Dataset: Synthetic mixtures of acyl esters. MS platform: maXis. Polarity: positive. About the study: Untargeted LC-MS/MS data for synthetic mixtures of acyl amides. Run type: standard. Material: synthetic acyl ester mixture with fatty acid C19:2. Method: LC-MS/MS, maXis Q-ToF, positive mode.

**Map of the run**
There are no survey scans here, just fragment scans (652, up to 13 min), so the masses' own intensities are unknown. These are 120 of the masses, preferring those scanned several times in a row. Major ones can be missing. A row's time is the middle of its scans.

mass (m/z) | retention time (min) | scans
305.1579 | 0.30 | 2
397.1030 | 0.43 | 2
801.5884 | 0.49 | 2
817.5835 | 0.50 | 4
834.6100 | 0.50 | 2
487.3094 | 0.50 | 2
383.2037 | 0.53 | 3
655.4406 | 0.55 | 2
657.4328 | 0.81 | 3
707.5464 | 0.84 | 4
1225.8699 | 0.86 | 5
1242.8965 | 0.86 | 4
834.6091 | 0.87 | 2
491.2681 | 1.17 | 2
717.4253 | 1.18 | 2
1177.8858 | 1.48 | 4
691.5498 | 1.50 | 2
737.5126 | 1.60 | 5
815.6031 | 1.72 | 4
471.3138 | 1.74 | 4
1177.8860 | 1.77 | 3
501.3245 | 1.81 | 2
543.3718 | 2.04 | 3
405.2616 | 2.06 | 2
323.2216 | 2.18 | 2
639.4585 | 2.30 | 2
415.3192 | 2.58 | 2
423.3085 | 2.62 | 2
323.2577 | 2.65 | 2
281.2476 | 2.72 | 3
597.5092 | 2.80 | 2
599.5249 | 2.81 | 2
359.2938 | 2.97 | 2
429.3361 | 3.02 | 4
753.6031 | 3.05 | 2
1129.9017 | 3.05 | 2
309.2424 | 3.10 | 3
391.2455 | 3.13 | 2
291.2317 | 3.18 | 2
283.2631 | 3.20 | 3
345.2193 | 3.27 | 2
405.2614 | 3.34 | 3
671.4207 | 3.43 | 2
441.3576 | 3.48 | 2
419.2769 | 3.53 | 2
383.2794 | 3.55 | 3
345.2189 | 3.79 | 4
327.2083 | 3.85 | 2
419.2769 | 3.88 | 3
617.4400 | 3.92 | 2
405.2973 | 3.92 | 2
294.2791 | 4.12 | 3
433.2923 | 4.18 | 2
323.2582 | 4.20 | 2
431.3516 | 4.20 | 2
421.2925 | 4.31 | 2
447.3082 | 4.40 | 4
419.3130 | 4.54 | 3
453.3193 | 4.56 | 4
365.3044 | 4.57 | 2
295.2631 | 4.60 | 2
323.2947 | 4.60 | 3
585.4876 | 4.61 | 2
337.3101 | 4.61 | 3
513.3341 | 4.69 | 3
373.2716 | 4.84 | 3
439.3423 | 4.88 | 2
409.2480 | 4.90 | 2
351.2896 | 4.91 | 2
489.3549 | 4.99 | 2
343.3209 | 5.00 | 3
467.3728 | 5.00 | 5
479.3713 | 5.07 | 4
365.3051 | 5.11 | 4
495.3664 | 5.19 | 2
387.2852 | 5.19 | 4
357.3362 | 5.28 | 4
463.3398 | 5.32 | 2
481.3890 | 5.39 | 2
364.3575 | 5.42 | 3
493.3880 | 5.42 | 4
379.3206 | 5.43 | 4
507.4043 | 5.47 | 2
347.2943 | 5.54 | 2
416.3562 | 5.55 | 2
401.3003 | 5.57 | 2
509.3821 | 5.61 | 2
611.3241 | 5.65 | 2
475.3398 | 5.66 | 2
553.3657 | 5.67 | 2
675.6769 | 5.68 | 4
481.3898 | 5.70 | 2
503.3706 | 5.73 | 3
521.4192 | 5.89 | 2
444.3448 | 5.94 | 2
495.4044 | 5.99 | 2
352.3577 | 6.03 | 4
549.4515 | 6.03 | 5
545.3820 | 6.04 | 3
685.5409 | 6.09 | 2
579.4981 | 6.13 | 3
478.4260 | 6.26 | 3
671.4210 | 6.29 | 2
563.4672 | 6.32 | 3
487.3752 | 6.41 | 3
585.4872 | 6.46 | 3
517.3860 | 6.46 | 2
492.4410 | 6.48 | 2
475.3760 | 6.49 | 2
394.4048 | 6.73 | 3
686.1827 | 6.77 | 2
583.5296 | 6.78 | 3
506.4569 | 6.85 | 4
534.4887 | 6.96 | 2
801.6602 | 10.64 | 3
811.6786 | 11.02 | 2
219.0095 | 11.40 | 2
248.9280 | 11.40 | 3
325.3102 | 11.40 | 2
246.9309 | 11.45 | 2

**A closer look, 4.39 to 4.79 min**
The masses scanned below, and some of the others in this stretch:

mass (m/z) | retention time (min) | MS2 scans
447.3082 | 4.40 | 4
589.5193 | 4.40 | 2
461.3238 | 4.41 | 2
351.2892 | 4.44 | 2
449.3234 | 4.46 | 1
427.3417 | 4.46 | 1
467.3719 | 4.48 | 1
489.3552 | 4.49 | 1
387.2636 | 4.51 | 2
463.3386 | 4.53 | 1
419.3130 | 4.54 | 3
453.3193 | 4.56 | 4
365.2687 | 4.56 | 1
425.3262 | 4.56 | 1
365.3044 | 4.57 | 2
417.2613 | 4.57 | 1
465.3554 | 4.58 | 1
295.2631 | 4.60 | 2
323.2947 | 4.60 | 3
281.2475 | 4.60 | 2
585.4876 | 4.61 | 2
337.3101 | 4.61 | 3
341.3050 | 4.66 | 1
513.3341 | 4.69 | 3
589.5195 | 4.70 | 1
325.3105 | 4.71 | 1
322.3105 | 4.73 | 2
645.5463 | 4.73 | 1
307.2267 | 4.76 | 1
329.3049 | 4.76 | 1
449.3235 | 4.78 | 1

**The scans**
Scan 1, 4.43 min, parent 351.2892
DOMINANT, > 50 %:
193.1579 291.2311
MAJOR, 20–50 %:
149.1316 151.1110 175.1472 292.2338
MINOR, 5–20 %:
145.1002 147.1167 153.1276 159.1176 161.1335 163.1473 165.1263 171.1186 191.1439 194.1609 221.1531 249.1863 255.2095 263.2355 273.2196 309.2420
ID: Ion C22H39O3+, likely [M+H]+ of C22H38O3; structure open.
Peaks: 309.2420 C19H33O3+; 273.2196 C19H29O+; 263.2355 C18H31O+; 255.2095 C19H27+; 221.1531 C14H21O2+; 193.1579 C13H21O+; 165.1263 C11H17O+

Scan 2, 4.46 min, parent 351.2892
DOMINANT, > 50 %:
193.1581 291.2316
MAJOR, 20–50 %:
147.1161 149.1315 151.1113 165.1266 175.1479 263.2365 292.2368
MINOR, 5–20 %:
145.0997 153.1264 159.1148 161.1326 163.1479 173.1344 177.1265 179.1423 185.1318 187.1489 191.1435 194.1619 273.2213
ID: Ion C22H39O3+, likely [M+H]+ of C22H38O3; structure open.
Peaks: 273.2213 C19H29O+; 263.2365 C18H31O+; 193.1581 C13H21O+; 191.1435 C13H19O+; 185.1318 C14H17+; 179.1423 C12H19O+; 177.1265 C12H17O+; 165.1266 C11H17O+

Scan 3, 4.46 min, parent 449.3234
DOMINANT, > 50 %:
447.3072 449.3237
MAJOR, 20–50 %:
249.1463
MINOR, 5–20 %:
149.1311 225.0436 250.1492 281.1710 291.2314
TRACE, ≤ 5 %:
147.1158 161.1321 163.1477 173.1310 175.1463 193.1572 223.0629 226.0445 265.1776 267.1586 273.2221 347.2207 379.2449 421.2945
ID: Unassigned.

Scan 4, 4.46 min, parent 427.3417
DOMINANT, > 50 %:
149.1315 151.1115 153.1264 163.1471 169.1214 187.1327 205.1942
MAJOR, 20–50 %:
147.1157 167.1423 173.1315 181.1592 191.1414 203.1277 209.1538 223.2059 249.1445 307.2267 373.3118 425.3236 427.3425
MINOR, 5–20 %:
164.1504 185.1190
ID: Ion formula probably C25H47O5+.
Peaks: 427.3425 C25H47O5+ precursor; 223.2059 C15H27O+; 209.1538 C13H21O2+; 205.1942 C15H25+; 203.1277 C10H19O4+; 187.1327 C10H19O3+; 181.1592 C12H21O+; 173.1315 C13H17+; 169.1214 C10H17O2+; 167.1423 C11H19O+

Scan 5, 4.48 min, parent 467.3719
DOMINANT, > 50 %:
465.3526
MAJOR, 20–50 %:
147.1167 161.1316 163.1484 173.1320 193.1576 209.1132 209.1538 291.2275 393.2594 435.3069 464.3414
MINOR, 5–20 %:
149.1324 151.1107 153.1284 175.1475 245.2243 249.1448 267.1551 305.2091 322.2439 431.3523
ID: Small ions: 173.1320 C13H17+.

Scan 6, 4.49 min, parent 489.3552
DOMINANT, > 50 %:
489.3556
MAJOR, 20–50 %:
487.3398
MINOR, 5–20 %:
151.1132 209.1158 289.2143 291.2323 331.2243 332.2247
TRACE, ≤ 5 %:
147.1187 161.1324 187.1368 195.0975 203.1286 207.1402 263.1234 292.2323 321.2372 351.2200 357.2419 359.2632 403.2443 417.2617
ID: No annotation.

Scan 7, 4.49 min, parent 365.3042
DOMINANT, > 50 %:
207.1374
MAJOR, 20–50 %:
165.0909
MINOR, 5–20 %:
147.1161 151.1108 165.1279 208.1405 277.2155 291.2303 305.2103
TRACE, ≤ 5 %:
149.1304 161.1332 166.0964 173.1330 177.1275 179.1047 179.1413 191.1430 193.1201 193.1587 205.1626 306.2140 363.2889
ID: Ion formula probably C23H41O3+. This scan alone may not settle the call.
Peaks: 277.2155 C18H29O2+; 207.1374 C13H19O2+; 193.1587 C13H21O+; 191.1430 C13H19O+; 177.1275 C12H17O+; 173.1330 C13H17+; 165.1279 C11H17O+; 165.0909 C10H13O2+

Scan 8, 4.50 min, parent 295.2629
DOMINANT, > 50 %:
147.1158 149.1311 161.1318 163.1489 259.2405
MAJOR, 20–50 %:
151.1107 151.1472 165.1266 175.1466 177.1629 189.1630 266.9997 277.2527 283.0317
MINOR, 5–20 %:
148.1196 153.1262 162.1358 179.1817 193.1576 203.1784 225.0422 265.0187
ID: Composition C19H35O2+; not identified further.
Peaks: 277.2527 C19H33O+; 259.2405 C19H31+; 193.1576 C13H21O+; 177.1629 C13H21+; 165.1266 C11H17O+; 151.1472 C11H19+

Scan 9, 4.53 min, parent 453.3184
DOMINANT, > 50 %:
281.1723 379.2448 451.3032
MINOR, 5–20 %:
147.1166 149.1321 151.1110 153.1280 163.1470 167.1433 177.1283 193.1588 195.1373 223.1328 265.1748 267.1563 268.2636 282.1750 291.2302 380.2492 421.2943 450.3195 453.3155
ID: Small ions: 167.1433 C11H19O+.

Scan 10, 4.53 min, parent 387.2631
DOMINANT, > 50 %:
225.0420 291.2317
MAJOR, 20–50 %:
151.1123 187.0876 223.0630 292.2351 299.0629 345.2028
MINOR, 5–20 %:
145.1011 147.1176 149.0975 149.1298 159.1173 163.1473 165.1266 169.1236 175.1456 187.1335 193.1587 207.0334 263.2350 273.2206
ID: Small ions: 159.1173 C12H15+.

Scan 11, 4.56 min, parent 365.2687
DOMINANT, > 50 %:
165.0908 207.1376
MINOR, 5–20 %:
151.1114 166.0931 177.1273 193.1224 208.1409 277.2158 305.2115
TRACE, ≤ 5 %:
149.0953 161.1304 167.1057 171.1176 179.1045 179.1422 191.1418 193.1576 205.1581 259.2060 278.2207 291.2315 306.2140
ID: Ion C22H37O4+, likely [M+H]+ of C22H36O4; structure open.
Peaks: 305.2115 C19H29O3+; 277.2158 C18H29O2+; 207.1376 C13H19O2+; 193.1224 C12H17O2+; 179.1422 C12H19O+; 177.1273 C12H17O+; 165.0908 C10H13O2+

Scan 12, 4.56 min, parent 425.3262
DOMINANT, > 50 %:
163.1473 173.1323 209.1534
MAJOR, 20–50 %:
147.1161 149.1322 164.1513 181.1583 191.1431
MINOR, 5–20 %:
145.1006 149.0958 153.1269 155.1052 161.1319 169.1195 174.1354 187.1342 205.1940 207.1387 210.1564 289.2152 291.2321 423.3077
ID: Composition C25H45O5+; not identified further.
Peaks: 209.1534 C13H21O2+; 205.1940 C15H25+; 191.1431 C13H19O+; 181.1583 C12H21O+; 173.1323 C13H17+; 149.0958 C10H13O+

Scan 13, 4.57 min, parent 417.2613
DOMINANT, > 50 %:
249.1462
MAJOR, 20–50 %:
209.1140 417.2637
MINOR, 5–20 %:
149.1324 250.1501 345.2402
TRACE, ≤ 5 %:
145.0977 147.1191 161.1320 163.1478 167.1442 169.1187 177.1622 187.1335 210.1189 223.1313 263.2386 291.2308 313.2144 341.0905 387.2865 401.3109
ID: Ion formula probably C23H38NaO5+.
Peaks: 417.2637 C23H38NaO5+ precursor; 249.1462 C13H22NaO3+; 209.1140 C10H18NaO3+

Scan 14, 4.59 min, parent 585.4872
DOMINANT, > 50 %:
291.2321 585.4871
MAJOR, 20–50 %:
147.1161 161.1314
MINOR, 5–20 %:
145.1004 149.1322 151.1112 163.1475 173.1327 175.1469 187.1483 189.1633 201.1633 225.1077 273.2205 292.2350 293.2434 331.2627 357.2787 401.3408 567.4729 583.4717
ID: Composition C38H65O4+; not identified further. Likely class: Fatty Acyls.
Peaks: 585.4871 C38H65O4+ precursor; 401.3408 C27H45O2+; 357.2787 C24H37O2+; 331.2627 C22H35O2+; 273.2205 C19H29O+; 201.1633 C15H21+; 189.1633 C14H21+; 187.1483 C14H19+; 173.1327 C13H17+

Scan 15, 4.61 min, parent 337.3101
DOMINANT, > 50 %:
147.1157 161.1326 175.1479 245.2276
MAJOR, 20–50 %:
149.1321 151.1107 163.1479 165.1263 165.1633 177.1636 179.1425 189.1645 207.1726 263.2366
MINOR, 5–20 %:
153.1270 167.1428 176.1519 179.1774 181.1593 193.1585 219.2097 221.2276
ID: Ion C22H41O2+, likely [M+H]+ of C22H40O2; structure open.
Peaks: 263.2366 C18H31O+; 219.2097 C16H27+; 193.1585 C13H21O+; 181.1593 C12H21O+; 179.1425 C12H19O+; 177.1636 C13H21+; 167.1428 C11H19O+; 165.1633 C12H21+; 165.1263 C11H17O+

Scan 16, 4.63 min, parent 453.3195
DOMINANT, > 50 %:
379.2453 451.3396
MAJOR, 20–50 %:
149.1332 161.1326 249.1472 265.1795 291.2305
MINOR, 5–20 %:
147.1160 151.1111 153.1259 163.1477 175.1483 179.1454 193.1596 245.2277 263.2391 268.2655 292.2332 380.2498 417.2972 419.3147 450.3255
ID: Unknown.

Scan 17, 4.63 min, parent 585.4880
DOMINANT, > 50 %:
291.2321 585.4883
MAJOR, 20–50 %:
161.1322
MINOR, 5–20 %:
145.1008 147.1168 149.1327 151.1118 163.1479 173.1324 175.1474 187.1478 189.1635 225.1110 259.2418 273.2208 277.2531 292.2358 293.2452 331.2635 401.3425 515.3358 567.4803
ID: Composition C38H65O4+; not identified further. Likely class: Fatty Acyls.
Peaks: 585.4883 C38H65O4+ precursor; 401.3425 C27H45O2+; 331.2635 C22H35O2+; 277.2531 C19H33O+; 273.2208 C19H29O+; 259.2418 C19H31+; 225.1110 C12H17O4+; 189.1635 C14H21+; 187.1478 C14H19+; 173.1324 C13H17+

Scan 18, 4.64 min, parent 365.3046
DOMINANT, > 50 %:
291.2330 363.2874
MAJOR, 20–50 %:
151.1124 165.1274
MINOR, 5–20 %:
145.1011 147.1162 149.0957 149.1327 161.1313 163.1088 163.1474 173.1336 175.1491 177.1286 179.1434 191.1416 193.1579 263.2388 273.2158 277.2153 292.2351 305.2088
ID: Ion formula probably C23H41O3+.

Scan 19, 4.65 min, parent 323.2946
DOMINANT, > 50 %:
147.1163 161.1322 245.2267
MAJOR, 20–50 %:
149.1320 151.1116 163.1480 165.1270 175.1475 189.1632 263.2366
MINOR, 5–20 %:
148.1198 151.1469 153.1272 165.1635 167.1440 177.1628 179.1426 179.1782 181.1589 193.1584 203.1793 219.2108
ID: A weak lead: FA 18:2 ester of isopropanol, C21H38O2, [M+H]+.
Peaks: 263.2366 C18H31O+; 245.2267 C18H29+; 219.2108 C16H27+; 193.1584 C13H21O+; 181.1589 C12H21O+; 179.1782 C13H23+; 179.1426 C12H19O+; 177.1628 C13H21+; 165.1635 C12H21+; 165.1270 C11H17O+; 151.1469 C11H19+

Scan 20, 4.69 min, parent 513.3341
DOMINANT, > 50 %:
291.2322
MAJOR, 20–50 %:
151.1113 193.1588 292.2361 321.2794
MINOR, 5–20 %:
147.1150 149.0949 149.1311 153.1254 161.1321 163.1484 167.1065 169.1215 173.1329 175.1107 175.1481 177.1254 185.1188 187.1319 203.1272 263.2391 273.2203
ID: Small ions: 173.1329 C13H17+.

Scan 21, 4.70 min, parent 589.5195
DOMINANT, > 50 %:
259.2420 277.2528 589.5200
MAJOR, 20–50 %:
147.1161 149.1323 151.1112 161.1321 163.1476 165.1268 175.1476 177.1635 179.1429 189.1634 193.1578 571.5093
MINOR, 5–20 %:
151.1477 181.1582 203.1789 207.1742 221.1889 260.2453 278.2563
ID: Composition C38H69O4+; not identified further. Likely class: Fatty Acyls.
Peaks: 589.5200 C38H69O4+ precursor; 571.5093 C38H67O3+; 277.2528 C19H33O+; 259.2420 C19H31+; 221.1889 C15H25O+; 207.1742 C14H23O+; 203.1789 C15H23+; 193.1578 C13H21O+; 189.1634 C14H21+; 181.1582 C12H21O+; 179.1429 C12H19O+; 177.1635 C13H21+; 165.1268 C11H17O+; 151.1477 C11H19+

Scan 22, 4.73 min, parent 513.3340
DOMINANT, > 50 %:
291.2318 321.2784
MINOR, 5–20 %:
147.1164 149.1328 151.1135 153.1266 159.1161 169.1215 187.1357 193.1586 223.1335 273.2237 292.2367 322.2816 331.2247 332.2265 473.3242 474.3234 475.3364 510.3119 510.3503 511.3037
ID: Small ions: 159.1161 C12H15+.

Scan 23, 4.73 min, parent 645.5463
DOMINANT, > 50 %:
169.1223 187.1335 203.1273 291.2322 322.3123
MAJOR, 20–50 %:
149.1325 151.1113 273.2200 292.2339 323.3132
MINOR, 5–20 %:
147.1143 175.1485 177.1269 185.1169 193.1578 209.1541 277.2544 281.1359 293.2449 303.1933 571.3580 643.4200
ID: Ion formula probably C41H73O5+.
Peaks: 273.2200 C19H29O+; 209.1541 C13H21O2+; 203.1273 C10H19O4+; 193.1578 C13H21O+; 185.1169 C10H17O3+; 177.1269 C12H17O+; 169.1223 C10H17O2+

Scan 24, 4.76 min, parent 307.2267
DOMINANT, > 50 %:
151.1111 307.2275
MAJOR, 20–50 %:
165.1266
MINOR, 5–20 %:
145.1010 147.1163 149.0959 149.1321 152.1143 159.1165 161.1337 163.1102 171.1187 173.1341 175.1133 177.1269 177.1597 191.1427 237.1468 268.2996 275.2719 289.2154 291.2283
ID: Composition C19H31O3+; not identified further.
Peaks: 307.2275 C19H31O3+ precursor; 289.2154 C19H29O2+; 191.1427 C13H19O+; 177.1269 C12H17O+; 165.1266 C11H17O+; 159.1165 C12H15+; 149.0959 C10H13O+

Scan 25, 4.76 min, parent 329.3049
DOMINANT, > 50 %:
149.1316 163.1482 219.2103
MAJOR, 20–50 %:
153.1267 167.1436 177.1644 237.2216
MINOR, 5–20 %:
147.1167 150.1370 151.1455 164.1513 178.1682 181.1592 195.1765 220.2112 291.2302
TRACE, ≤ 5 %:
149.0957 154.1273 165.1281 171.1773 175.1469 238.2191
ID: Ion C20H41O3+, likely [M+H]+ of C20H40O3; structure open. Likely class: Fatty Acyls.
Peaks: 177.1644 C13H21+; 167.1436 C11H19O+

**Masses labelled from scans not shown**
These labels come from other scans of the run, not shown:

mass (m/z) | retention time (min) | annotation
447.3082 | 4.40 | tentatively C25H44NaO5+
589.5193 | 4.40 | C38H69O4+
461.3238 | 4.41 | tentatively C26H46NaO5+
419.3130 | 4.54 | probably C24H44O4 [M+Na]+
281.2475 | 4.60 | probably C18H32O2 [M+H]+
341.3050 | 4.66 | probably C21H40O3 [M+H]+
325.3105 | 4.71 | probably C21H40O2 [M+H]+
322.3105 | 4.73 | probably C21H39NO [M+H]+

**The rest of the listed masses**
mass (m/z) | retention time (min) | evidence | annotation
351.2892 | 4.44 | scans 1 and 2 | probably C22H38O3 [M+H]+
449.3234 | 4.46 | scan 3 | unassigned
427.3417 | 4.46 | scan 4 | tentatively C25H47O5+
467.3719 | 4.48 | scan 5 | unassigned
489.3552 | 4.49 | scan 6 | unassigned
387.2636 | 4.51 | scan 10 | unassigned
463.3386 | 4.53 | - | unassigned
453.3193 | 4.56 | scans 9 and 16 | unassigned
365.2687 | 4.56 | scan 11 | probably C22H36O4 [M+H]+
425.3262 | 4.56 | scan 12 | C25H45O5+
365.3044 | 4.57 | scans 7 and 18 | tentatively C23H41O3+
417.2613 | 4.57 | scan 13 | tentatively C23H38NaO5+
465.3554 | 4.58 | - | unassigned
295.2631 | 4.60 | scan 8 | C19H35O2+
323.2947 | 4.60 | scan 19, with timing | tentatively FA 18:2 ester of isopropanol, C21H38O2 [M+H]+, though it may just be [M+H-H2O]+ of the molecule that gives 341.3050 (C21H40O3)
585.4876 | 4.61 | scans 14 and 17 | C38H65O4+
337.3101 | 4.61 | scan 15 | probably C22H40O2 [M+H]+
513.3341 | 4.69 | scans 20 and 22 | unassigned
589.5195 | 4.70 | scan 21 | C38H69O4+
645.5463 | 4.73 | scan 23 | tentatively C41H73O5+
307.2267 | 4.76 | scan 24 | C19H31O3+
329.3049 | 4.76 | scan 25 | probably C20H40O3 [M+H]+
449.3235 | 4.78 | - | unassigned